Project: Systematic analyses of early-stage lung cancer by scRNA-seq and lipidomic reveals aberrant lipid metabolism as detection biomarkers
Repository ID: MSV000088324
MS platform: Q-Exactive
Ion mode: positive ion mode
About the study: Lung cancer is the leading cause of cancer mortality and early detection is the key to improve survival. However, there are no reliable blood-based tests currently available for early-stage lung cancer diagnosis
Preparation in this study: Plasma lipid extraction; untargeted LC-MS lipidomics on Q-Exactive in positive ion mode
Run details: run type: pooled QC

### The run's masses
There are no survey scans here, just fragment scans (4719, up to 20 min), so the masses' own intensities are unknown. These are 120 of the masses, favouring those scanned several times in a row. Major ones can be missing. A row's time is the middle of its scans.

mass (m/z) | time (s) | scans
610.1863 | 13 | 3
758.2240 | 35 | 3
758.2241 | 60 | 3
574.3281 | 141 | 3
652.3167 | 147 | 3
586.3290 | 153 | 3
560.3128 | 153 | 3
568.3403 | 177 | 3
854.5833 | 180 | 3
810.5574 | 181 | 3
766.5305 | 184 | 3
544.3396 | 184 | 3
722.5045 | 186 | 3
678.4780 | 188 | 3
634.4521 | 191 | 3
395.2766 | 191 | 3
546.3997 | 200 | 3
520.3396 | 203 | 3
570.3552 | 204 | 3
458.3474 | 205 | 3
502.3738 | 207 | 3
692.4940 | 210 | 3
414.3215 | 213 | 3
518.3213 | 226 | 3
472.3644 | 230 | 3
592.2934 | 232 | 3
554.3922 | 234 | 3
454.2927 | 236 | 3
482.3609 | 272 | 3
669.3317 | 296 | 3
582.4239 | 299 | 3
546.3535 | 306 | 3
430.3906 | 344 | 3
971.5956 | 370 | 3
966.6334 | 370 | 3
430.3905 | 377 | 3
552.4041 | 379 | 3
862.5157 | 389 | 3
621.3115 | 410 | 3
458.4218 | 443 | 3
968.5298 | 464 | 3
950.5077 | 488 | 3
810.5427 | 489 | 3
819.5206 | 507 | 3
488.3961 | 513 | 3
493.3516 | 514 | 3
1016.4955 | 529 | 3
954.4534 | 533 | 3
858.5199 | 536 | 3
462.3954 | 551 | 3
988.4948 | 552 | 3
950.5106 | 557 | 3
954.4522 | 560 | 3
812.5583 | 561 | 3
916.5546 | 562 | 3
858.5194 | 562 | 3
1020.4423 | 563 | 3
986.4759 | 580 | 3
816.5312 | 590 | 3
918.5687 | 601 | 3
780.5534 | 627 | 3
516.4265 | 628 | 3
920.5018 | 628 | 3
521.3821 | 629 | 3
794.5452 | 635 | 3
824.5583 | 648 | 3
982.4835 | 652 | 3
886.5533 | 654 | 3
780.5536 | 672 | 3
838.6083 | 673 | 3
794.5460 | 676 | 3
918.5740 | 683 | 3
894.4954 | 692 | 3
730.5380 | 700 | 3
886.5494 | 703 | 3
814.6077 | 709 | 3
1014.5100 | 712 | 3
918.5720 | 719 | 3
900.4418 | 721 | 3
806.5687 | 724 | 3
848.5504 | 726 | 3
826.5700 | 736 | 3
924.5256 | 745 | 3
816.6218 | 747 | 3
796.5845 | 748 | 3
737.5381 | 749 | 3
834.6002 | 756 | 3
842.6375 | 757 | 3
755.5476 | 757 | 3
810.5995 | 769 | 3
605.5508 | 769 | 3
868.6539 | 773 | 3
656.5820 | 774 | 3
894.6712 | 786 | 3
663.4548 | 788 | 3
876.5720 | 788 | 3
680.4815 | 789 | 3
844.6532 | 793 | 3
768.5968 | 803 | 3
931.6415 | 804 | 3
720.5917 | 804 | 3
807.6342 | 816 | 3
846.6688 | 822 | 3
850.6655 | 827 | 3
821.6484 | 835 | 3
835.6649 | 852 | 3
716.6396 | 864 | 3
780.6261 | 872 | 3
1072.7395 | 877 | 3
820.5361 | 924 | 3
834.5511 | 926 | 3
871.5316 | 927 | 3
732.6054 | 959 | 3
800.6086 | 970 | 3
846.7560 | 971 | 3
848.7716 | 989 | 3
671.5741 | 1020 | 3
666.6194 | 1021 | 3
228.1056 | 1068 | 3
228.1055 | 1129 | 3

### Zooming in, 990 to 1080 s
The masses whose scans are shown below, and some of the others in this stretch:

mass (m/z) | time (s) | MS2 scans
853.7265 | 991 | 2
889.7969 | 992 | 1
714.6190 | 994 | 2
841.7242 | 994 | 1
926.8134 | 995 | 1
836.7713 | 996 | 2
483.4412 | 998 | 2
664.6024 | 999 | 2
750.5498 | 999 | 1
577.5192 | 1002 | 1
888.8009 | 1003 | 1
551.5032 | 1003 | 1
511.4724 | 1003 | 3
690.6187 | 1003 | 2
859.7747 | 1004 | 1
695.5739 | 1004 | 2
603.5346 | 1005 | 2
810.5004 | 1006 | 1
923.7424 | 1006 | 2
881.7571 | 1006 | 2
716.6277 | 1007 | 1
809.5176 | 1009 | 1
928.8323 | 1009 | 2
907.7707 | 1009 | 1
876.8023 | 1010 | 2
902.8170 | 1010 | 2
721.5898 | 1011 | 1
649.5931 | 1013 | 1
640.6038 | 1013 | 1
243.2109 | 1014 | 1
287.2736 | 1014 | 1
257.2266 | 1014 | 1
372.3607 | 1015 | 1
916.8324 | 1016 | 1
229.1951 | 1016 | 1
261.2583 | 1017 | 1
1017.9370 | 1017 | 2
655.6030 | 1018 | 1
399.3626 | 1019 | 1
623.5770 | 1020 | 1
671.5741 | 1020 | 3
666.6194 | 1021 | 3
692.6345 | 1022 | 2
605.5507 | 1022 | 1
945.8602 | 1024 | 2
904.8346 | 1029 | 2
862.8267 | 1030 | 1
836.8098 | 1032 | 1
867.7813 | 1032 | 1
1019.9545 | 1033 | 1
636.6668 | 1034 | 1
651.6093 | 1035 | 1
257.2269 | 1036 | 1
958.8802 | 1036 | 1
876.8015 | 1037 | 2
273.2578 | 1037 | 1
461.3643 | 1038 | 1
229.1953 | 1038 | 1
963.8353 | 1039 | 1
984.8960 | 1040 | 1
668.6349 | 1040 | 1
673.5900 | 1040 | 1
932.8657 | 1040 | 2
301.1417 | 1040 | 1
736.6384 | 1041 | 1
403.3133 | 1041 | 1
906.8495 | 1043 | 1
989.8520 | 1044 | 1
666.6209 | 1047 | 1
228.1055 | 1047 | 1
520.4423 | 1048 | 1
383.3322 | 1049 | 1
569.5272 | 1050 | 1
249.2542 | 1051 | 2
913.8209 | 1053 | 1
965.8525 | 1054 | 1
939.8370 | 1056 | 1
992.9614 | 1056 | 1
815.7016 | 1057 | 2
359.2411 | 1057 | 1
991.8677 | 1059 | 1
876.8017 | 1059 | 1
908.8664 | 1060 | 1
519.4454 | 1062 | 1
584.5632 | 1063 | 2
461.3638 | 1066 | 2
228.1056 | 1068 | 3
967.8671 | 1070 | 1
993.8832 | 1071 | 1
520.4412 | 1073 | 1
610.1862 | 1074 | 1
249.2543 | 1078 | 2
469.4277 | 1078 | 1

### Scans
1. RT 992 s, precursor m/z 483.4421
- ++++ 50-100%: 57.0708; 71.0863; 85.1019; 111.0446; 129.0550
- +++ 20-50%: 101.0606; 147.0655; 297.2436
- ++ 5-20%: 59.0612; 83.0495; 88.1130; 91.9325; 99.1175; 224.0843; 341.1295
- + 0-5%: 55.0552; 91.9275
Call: C30H59O4+; most likely C30H58O4 as [M+H]+. No structure assigned. Class: Fatty Acyls.
Ranked candidates for C30H58O4 [M+H]+:
24% bis(10-methylundecyl) hexanedioate, CC(C)CCCCCCCCCOC(=O)CCCCC(=O)OCCCCCCCCCC(C)C
9% didodecyl hexanedioate, CCCCCCCCCCCCOC(=O)CCCCC(=O)OCCCCCCCCCCCC
5% bis(2-ethyldecyl) hexanedioate, CCCCCCCCC(CC)COC(=O)CCCCC(=O)OCC(CC)CCCCCCCC
4% bis(2-butyloctyl) hexanedioate, CCCCCCC(CCCC)COC(=O)CCCCC(=O)OCC(CCCC)CCCCCC
58% not listed
Peak assignments:
297.2436: C18H33O3+
147.0655: C6H11O4+
129.0550: C6H9O3+
111.0446: C6H7O2+
101.0606: C5H9O2+
99.1175: C7H15+
85.1019: C6H13+
83.0495: C5H7O+
71.0863: C5H11+
57.0708: C4H9+

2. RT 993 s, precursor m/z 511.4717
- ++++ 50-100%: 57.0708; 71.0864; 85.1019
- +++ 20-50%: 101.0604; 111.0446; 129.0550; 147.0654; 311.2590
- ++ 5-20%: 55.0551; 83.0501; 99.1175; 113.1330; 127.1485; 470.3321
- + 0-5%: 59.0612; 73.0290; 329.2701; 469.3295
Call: Composition C32H63O4+; not identified further. Class: Fatty Acyls.
Peak assignments:
311.2590: C19H35O3+
147.0654: C6H11O4+
129.0550: C6H9O3+
127.1485: C9H19+
113.1330: C8H17+
111.0446: C6H7O2+
101.0604: C5H9O2+
99.1175: C7H15+
85.1019: C6H13+
83.0501: C5H7O+
71.0864: C5H11+
57.0708: C4H9+
55.0551: C4H7+

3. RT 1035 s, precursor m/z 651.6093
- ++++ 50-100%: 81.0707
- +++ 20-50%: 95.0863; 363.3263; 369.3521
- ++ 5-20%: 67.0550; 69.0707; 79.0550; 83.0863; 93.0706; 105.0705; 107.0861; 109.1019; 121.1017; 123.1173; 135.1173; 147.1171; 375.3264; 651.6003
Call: A weak lead: CE 18:1, C45H78O2, [M+H]+.
Peak assignments:
375.3264: C25H43O2+
369.3521: C27H45+
363.3263: C24H43O2+
147.1171: C11H15+
135.1173: C10H15+
123.1173: C9H15+
121.1017: C9H13+
109.1019: C8H13+
107.0861: C8H11+
105.0705: C8H9+
95.0863: C7H11+
93.0706: C7H9+
83.0863: C6H11+
81.0707: C6H9+
79.0550: C6H7+
69.0707: C5H9+
67.0550: C5H7+

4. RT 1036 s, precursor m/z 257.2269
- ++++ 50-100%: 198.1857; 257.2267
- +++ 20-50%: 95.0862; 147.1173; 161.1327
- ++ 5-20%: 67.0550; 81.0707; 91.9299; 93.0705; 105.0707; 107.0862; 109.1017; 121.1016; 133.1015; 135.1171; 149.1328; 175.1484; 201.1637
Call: Composition C19H29+; not identified further.
Ranked candidates:
21% CC12C=CCC1C1CC=C3CCCCC3(C)C1CC2 as [M+H]+
7% Androstenol, CC12C=CCC1C1CCC3CC(O)CCC3(C)C1CC2 as [M+H-H2O]+
6% Androstane-3,17-diol, CC12CCC3C(CCC4CC(O)CCC43C)C1CCC2O as [M+H-2H2O]+
4% CC12CCCC=C1CCC1C2CCC2(C)C(O)CCC12 as [M+H-H2O]+
62% not listed
Peak assignments:
257.2267: precursor
201.1637: C15H21+ (C4H8 lost)
175.1484: C13H19+ (C6H10 lost)
161.1327: C12H17+ (C7H12 lost)
149.1328: C11H17+
147.1173: C11H15+
135.1171: C10H15+
133.1015: C10H13+
121.1016: C9H13+
109.1017: C8H13+
107.0862: C8H11+
105.0707: C8H9+
95.0862: C7H11+
93.0705: C7H9+
81.0707: C6H9+
67.0550: C5H7+

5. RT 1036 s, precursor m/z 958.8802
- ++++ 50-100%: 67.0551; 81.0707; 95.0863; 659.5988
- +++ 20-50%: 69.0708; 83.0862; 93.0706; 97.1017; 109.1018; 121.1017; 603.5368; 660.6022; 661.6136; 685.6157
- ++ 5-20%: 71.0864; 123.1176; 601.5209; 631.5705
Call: triacylglycerol; TG 58:3; C61H112O6; [M+NH4]+.
Peak assignments:
685.6157: C45H81O4+
661.6136: C43H81O4+
659.5988: C43H79O4+
631.5705: C41H75O4+
603.5368: C39H71O4+
601.5209: C39H69O4+
123.1176: C9H15+
121.1017: C9H13+
109.1018: C8H13+
97.1017: C7H13+
95.0863: C7H11+
93.0706: C7H9+
83.0862: C6H11+
81.0707: C6H9+
71.0864: C5H11+
69.0708: C5H9+
67.0551: C5H7+

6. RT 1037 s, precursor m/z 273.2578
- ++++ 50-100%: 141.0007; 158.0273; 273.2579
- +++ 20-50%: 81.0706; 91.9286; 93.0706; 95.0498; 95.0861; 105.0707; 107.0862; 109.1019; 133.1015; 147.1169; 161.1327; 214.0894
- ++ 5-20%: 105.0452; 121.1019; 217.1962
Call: Ion formula probably C20H33+.
Peak assignments:
273.2579: precursor
217.1962: C16H25+ (C4H8 lost)
161.1327: C12H17+
147.1169: C11H15+
133.1015: C10H13+
121.1019: C9H13+
109.1019: C8H13+
107.0862: C8H11+
105.0707: C8H9+
95.0861: C7H11+
93.0706: C7H9+
81.0706: C6H9+

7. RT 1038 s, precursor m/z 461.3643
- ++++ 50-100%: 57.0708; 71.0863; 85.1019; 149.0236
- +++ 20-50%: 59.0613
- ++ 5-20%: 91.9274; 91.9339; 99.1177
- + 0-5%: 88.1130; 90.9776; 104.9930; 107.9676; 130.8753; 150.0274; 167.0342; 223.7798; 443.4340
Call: [M+H]+ of C29H48O4; a weak lead is CC(C)CCCCCCCCOC(=O)c1ccccc1C(=O)OCCCCCCCC(C)C or something close to it. Class: Benzene and substituted derivatives.
Ranked candidates for C29H48O4 [M+H]+:
8% CC(C)CCCCCCCCOC(=O)c1ccccc1C(=O)OCCCCCCCC(C)C
8% 1-O-decyl 2-O-undecyl benzene-1,2-dicarboxylate, CCCCCCCCCCCOC(=O)c1ccccc1C(=O)OCCCCCCCCCC
5% CC(C)CCCCCCCCCCOC(=O)c1ccccc1C(=O)OCCCCCC(C)C
4% 1-O-decyl 2-O-(9-methyldecyl) benzene-1,2-dicarboxylate, CCCCCCCCCCOC(=O)c1ccccc1C(=O)OCCCCCCCCC(C)C
3% 2-O-(8-methylnonyl) 1-O-undecyl benzene-1,2-dicarboxylate, CCCCCCCCCCCOC(=O)c1ccccc1C(=O)OCCCCCCCC(C)C
72% not listed
Peak assignments:
149.0236: C8H5O3+
99.1177: C7H15+
85.1019: C6H13+
71.0863: C5H11+
57.0708: C4H9+

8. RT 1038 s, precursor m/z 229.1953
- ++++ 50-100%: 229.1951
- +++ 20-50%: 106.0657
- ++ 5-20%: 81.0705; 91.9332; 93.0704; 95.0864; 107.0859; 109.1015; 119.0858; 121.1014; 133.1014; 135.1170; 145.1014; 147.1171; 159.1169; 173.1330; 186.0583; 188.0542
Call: Composition C17H25+; not identified further.
Peak assignments:
229.1951: precursor
173.1330: C13H17+ (C4H8 lost)
159.1169: C12H15+ (C5H10 lost)
147.1171: C11H15+ (C6H10 lost)
145.1014: C11H13+ (C6H12 lost)
135.1170: C10H15+ (C7H10 lost)
133.1014: C10H13+ (C7H12 lost)
121.1014: C9H13+
119.0858: C9H11+
109.1015: C8H13+
107.0859: C8H11+
95.0864: C7H11+
93.0704: C7H9+
81.0705: C6H9+

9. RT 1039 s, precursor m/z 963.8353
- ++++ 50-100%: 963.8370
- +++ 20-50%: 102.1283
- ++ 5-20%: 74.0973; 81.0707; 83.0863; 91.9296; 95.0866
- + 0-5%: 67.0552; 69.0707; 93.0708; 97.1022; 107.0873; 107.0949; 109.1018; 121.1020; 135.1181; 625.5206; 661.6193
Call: Comes out with scan 5, and together they fit one molecule, C61H112O6, as [M+NH4]+ there and [M+Na]+ here. That would make the ion C61H112NaO6+.

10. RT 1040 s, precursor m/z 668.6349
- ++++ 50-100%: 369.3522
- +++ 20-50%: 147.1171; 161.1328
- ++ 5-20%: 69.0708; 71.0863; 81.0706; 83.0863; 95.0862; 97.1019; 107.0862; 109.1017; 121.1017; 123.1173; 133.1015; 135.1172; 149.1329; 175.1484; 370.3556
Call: Fragments are those of a cholesteryl ester. Mass fits CE 18:1, C45H78O2, as [M+NH4]+.
Peak assignments:
369.3522: C27H45+
175.1484: C13H19+
161.1328: C12H17+
149.1329: C11H17+
147.1171: C11H15+
135.1172: C10H15+
133.1015: C10H13+
123.1173: C9H15+
121.1017: C9H13+
109.1017: C8H13+
107.0862: C8H11+
97.1019: C7H13+
95.0862: C7H11+
83.0863: C6H11+
81.0706: C6H9+
71.0863: C5H11+
69.0708: C5H9+

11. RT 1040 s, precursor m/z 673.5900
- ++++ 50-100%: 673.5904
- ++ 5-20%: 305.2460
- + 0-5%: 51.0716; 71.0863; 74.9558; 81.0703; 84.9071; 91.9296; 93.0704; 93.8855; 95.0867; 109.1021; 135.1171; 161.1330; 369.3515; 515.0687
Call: Elutes with scan 10, and the two masses fit one molecule, C45H78O2, as [M+NH4]+ there and [M+Na]+ here. That would make the ion C45H78NaO2+.
Peak assignments:
673.5904: precursor
305.2460: C18H34NaO2+
161.1330: C12H17+
135.1171: C10H15+
109.1021: C8H13+
95.0867: C7H11+
93.0704: C7H9+
81.0703: C6H9+
71.0863: C5H11+

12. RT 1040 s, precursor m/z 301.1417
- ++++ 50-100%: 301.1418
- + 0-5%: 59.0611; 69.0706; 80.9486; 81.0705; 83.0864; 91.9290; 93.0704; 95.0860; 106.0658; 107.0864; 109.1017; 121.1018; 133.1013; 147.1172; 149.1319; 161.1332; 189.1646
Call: Ion formula probably C13H21N2O6+. The call may need more than this one scan.
Peak assignments:
301.1418: precursor
161.1332: C12H17+
149.1319: C11H17+
147.1172: C11H15+
133.1013: C10H13+
121.1018: C9H13+
109.1017: C8H13+
107.0864: C8H11+
106.0658: C7H8N+
95.0860: C7H11+
93.0704: C7H9+
83.0864: C6H11+
81.0705: C6H9+
69.0706: C5H9+
59.0611: C2H7N2+

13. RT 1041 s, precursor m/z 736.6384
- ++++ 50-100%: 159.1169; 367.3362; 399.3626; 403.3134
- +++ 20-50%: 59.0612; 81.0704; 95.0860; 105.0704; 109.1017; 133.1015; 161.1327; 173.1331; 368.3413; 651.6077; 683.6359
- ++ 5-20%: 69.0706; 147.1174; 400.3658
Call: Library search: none. Formula: undetermined. By mass alone: 109.1017 C8H13+, 105.0704 C8H9+, 95.0860 C7H11+, 81.0704 C6H9+, 69.0706 C5H9+, 59.0612 C2H7N2+.

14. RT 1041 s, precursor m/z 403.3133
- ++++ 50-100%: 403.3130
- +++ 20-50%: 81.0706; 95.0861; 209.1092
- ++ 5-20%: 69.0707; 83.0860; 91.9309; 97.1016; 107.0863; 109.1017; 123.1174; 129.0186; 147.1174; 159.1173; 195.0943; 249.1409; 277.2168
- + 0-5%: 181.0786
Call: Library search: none. Candidate ion formulas, none certain: C28H39N2+ 0.10. By mass alone: 147.1174 C11H15+, 123.1174 C9H15+, 109.1017 C8H13+, 107.0863 C8H11+, 97.1016 C7H13+, 95.0861 C7H11+, 83.0860 C6H11+, 81.0706 C6H9+, 69.0707 C5H9+.

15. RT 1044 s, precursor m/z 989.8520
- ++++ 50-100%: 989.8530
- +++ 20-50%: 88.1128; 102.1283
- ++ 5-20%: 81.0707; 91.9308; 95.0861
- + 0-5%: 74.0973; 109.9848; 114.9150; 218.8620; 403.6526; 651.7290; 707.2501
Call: Composition C63H114NaO6+; not identified further. This scan alone may not settle the call.

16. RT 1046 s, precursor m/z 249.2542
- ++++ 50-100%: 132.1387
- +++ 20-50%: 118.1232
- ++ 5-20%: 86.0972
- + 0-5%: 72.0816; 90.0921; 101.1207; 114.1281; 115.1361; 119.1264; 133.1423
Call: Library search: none. Formula: undetermined. By mass alone: 132.1387 C7H18NO+, 118.1232 C6H16NO+.

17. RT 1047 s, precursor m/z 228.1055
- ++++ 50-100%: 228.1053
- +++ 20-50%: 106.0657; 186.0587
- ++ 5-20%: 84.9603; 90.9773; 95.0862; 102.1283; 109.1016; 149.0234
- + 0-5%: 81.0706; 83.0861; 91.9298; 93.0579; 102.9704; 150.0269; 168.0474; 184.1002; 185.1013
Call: Ion formula probably C11H18NO2S+. The call may need more than this one scan.
Peak assignments:
228.1053: precursor
186.0587: C8H12NO2S+ (C3H6 lost)
185.1013: C10H17OS+ (HNCO lost)
168.0474: C8H10NOS+ (C3H8O lost)
109.1016: C8H13+
106.0657: C7H8N+
95.0862: C7H11+
83.0861: C6H11+
81.0706: C6H9+

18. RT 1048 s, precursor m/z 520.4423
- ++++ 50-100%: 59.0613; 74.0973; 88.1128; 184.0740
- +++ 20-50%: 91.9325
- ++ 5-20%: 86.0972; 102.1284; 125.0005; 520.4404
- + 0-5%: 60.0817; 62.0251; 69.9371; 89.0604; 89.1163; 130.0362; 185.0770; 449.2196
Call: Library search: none. Formula: undetermined. By mass alone: 102.1284 C6H16N+, 88.1128 C5H14N+, 86.0972 C5H12N+, 74.0973 C4H12N+, 59.0613 C2H7N2+.

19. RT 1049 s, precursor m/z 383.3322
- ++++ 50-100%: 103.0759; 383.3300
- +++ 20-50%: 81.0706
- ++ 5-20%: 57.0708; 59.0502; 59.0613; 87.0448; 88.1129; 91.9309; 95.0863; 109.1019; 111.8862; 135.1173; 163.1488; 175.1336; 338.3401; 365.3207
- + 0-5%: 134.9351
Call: Composition C27H43O+; not identified further. This scan alone may not settle the call.

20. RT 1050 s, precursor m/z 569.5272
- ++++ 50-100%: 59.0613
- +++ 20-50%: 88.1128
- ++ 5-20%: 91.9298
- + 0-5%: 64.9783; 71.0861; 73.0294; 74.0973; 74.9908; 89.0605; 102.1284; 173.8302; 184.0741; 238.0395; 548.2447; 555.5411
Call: Ion formula probably C34H69N2O4+. This ion alone may not settle the call.
Peak assignments:
88.1128: C5H14N+
59.0613: C2H7N2+

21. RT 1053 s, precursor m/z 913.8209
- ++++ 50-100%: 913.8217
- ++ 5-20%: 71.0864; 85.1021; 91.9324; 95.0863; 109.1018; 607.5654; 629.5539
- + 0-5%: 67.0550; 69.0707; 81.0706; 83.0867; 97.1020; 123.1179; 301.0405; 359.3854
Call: Ion formula probably C57H110NaO6+.
Peak assignments:
913.8217: precursor
629.5539: C39H74NaO4+
123.1179: C9H15+
109.1018: C8H13+
97.1020: C7H13+
95.0863: C7H11+
85.1021: C6H13+
83.0867: C6H11+
81.0706: C6H9+
71.0864: C5H11+
69.0707: C5H9+
67.0550: C5H7+

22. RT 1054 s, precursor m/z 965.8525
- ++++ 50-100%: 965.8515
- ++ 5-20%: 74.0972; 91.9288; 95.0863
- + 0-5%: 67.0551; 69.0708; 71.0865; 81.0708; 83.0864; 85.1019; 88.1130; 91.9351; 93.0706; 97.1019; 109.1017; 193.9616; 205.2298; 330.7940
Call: Composition C61H114NaO6+; not identified further. This ion alone may not settle the call.

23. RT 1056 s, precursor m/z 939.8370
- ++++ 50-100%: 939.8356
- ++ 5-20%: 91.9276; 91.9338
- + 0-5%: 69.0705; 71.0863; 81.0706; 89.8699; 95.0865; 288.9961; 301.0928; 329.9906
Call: Ion formula probably C56H111N2O8+. This scan alone may not settle the call.

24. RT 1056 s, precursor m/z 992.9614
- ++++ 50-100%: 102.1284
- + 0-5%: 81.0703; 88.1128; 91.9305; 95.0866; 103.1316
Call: Composition C63H126NO6+; not identified further. This scan alone may not settle the call.

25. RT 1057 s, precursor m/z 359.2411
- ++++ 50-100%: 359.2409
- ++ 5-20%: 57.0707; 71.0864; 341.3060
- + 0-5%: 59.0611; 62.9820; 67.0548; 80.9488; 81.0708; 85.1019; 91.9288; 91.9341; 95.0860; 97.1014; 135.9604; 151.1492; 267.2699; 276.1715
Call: C17H36NaO6+; most likely C17H36O6 as [M+Na]+. No structure assigned. Class: Organooxygen compounds. This ion alone may not settle the call.
Peak assignments:
359.2409: precursor
151.1492: C11H19+
97.1014: C7H13+
95.0860: C7H11+
85.1019: C6H13+
81.0708: C6H9+
71.0864: C5H11+
67.0548: C5H7+
57.0707: C4H9+

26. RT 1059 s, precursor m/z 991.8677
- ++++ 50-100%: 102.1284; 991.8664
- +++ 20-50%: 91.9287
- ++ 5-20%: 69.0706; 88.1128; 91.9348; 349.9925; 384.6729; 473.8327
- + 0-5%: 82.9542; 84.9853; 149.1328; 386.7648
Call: Composition C63H116NaO6+; not identified further. This ion alone may not settle the call. Some main peaks are unassigned, so the spectrum may be mixed.

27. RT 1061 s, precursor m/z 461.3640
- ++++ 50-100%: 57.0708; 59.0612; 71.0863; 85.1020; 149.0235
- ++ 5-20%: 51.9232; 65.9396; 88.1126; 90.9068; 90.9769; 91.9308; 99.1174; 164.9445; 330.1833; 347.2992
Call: [M+H]+ of C29H48O4; a weak lead is CC(C)CCCCCCCCOC(=O)c1ccccc1C(=O)OCCCCCCCC(C)C or something close to it. Class: Benzene and substituted derivatives.
Ranked candidates for C29H48O4 [M+H]+:
8% CC(C)CCCCCCCCOC(=O)c1ccccc1C(=O)OCCCCCCCC(C)C
8% 1-O-decyl 2-O-undecyl benzene-1,2-dicarboxylate, CCCCCCCCCCCOC(=O)c1ccccc1C(=O)OCCCCCCCCCC
5% CC(C)CCCCCCCCCCOC(=O)c1ccccc1C(=O)OCCCCCC(C)C
4% 1-O-decyl 2-O-(9-methyldecyl) benzene-1,2-dicarboxylate, CCCCCCCCCCOC(=O)c1ccccc1C(=O)OCCCCCCCCC(C)C
3% 2-O-(8-methylnonyl) 1-O-undecyl benzene-1,2-dicarboxylate, CCCCCCCCCCCOC(=O)c1ccccc1C(=O)OCCCCCCCC(C)C
72% not listed
Peak assignments:
347.2992: C23H39O2+
149.0235: C8H5O3+
99.1174: C7H15+
85.1020: C6H13+
71.0863: C5H11+
57.0708: C4H9+

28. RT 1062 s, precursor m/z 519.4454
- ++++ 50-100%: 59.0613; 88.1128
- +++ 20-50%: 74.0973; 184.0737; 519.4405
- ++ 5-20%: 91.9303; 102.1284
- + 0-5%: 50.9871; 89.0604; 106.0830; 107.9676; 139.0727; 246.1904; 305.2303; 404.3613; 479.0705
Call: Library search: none. Formula: undetermined. By mass alone: 102.1284 C6H16N+, 88.1128 C5H14N+, 74.0973 C4H12N+, 59.0613 C2H7N2+.

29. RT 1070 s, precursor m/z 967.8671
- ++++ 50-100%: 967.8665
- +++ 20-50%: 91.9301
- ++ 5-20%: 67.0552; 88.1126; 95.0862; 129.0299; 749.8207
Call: Ion formula probably C58H115N2O8+.

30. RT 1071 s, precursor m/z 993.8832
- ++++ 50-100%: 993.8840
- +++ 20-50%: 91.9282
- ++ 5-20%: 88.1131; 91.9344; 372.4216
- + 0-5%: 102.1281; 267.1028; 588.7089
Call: Composition C63H118NaO6+; not identified further. This ion alone may not settle the call.

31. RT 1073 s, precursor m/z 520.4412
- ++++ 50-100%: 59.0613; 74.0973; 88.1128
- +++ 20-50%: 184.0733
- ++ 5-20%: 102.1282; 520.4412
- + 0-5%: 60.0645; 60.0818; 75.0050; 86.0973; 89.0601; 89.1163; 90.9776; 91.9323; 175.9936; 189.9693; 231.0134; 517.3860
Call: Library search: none. Formula: undetermined. By mass alone: 102.1282 C6H16N+, 88.1128 C5H14N+, 74.0973 C4H12N+, 59.0613 C2H7N2+.

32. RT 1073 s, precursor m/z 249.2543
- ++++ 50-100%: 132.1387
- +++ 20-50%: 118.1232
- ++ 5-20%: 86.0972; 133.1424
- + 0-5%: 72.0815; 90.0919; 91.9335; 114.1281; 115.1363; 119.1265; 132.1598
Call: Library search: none. Formula: undetermined. By mass alone: 132.1387 C7H18NO+, 118.1232 C6H16NO+.

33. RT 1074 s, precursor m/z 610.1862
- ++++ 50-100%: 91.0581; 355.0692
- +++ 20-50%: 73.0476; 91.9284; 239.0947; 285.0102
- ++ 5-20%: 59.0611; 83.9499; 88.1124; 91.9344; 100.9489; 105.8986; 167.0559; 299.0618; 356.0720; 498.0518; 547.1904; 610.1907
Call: Reads as siloxane background ion.

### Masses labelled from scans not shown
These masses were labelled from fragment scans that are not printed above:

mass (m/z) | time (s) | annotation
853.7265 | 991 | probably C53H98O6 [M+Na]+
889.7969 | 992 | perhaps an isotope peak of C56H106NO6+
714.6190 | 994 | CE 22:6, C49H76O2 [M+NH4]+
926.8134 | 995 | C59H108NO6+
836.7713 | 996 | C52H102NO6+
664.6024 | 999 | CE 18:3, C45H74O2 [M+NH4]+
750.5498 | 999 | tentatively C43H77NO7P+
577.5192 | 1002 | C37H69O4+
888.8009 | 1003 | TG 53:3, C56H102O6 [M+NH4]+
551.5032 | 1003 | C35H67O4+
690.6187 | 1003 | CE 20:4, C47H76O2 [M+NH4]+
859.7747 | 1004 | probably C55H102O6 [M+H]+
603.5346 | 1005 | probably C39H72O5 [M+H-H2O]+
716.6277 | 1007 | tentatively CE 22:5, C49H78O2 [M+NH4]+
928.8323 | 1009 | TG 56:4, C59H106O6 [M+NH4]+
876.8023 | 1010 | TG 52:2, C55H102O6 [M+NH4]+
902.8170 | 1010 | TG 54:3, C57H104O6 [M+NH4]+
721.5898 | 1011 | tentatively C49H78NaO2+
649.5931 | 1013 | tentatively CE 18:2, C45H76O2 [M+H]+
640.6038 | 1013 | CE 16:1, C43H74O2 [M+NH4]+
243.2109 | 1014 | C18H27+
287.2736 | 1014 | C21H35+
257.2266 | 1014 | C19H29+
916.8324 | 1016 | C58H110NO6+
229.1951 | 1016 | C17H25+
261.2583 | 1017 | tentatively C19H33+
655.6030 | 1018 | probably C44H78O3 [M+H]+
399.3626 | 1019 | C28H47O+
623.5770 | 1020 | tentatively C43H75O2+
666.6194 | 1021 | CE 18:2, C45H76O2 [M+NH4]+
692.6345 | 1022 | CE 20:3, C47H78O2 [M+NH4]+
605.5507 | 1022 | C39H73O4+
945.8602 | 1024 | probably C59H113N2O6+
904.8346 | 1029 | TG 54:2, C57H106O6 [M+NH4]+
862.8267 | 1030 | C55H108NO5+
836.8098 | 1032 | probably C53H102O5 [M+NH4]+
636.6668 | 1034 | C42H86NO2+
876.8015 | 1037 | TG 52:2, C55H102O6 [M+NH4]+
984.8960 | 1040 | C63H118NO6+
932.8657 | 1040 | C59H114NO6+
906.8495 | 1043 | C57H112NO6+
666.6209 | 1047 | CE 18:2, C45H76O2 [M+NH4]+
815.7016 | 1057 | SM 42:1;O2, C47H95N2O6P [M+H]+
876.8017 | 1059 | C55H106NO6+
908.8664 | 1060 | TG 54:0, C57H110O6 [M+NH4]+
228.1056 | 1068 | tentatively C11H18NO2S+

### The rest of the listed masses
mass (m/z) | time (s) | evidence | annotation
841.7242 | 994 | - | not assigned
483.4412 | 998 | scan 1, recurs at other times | probably C30H58O4 [M+H]+ (perhaps background, or a peak's tail)
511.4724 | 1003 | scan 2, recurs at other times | C32H63O4+ (perhaps background, or a peak's tail)
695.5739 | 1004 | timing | probably [M+Na]+ of the molecule that gives 690.6187 (CE 20:4)
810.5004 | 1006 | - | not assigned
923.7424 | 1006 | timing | probably [M+K]+ of the molecule that gives 902.8170 (TG 54:3)
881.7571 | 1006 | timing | probably [M+Na]+ of the molecule that gives 876.8023 (TG 52:2)
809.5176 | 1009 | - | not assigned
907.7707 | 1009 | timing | probably [M+Na]+ of the molecule that gives 902.8170 (TG 54:3)
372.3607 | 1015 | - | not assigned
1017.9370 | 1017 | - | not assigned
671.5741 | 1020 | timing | probably [M+Na]+ of the molecule that gives 666.6194 (CE 18:2)
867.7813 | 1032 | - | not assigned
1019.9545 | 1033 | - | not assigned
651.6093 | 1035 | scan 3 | tentatively CE 18:1, C45H78O2 [M+H]+
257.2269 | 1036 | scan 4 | C19H29+
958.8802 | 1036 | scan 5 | TG 58:3, C61H112O6 [M+NH4]+
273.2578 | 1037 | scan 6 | tentatively C20H33+
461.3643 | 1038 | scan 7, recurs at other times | tentatively CC(C)CCCCCCCCOC(=O)c1ccccc1C(=O)OCCCCCCCC(C)C or an isomer, C29H48O4 [M+H]+, usually a lab contaminant (perhaps background, or a peak's tail)
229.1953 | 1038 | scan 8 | C17H25+
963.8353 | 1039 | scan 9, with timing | probably [M+Na]+ of the molecule that gives 958.8802 (TG 58:3)
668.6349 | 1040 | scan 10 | CE 18:1, C45H78O2 [M+NH4]+
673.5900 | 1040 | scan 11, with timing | probably [M+Na]+ of the molecule that gives 668.6349 (CE 18:1)
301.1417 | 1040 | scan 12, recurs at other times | tentatively C13H21N2O6+ (perhaps background, or a peak's tail)
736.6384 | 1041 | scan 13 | not assigned
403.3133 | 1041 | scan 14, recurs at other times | not assigned (perhaps background, or a peak's tail)
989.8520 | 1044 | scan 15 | probably C63H114NaO6+
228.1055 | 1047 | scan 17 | tentatively C11H18NO2S+
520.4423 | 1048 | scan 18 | not assigned
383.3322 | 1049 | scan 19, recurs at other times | probably C27H43O+ (perhaps background, or a peak's tail)
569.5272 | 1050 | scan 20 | tentatively C34H69N2O4+
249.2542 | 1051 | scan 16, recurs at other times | not assigned (perhaps background, or a peak's tail)
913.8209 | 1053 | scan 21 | tentatively C57H110NaO6+
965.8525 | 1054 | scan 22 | probably C61H114NaO6+
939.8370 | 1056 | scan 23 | tentatively C56H111N2O8+
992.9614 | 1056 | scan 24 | probably C63H126NO6+
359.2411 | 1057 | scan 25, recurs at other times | probably C17H36O6 [M+Na]+ (perhaps background, or a peak's tail)
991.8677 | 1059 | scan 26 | probably C63H116NaO6+ (the spectrum may be mixed)
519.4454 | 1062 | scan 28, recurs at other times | not assigned (perhaps background, or a peak's tail)
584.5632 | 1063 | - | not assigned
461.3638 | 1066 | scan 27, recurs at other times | tentatively CC(C)CCCCCCCCOC(=O)c1ccccc1C(=O)OCCCCCCCC(C)C or an isomer, C29H48O4 [M+H]+, usually a lab contaminant (perhaps background, or a peak's tail)
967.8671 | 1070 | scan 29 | tentatively C58H115N2O8+
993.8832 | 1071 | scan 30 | probably C63H118NaO6+
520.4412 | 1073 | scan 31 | not assigned
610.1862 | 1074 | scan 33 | probably a siloxane background ion
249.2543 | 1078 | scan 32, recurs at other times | not assigned (perhaps background, or a peak's tail)
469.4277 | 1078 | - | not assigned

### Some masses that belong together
- At 1003 s, 2 masses probably come from one molecule, CE 20:4 (C47H76O2): 690.6187 [M+NH4]+ and 695.5739 [M+Na]+.
- At 1010 s, 2 masses probably come from one molecule, TG 52:2 (C55H102O6): 876.8023 [M+NH4]+ and 881.7571 [M+Na]+.
- At 1010 s, 3 masses probably come from one molecule, TG 54:3 (C57H104O6): 902.8170 [M+NH4]+, 907.7707 [M+Na]+ and 923.7424 [M+K]+.
- At 1021 s, 2 masses probably come from one molecule, CE 18:2 (C45H76O2): 666.6194 [M+NH4]+ and 671.5741 [M+Na]+.
- At 1036 s, 2 masses probably come from one molecule, TG 58:3 (C61H112O6): 958.8802 [M+NH4]+ and 963.8353 [M+Na]+.
- At 1040 s, 2 masses probably come from one molecule, CE 18:1 (C45H78O2): 668.6349 [M+NH4]+ and 673.5900 [M+Na]+.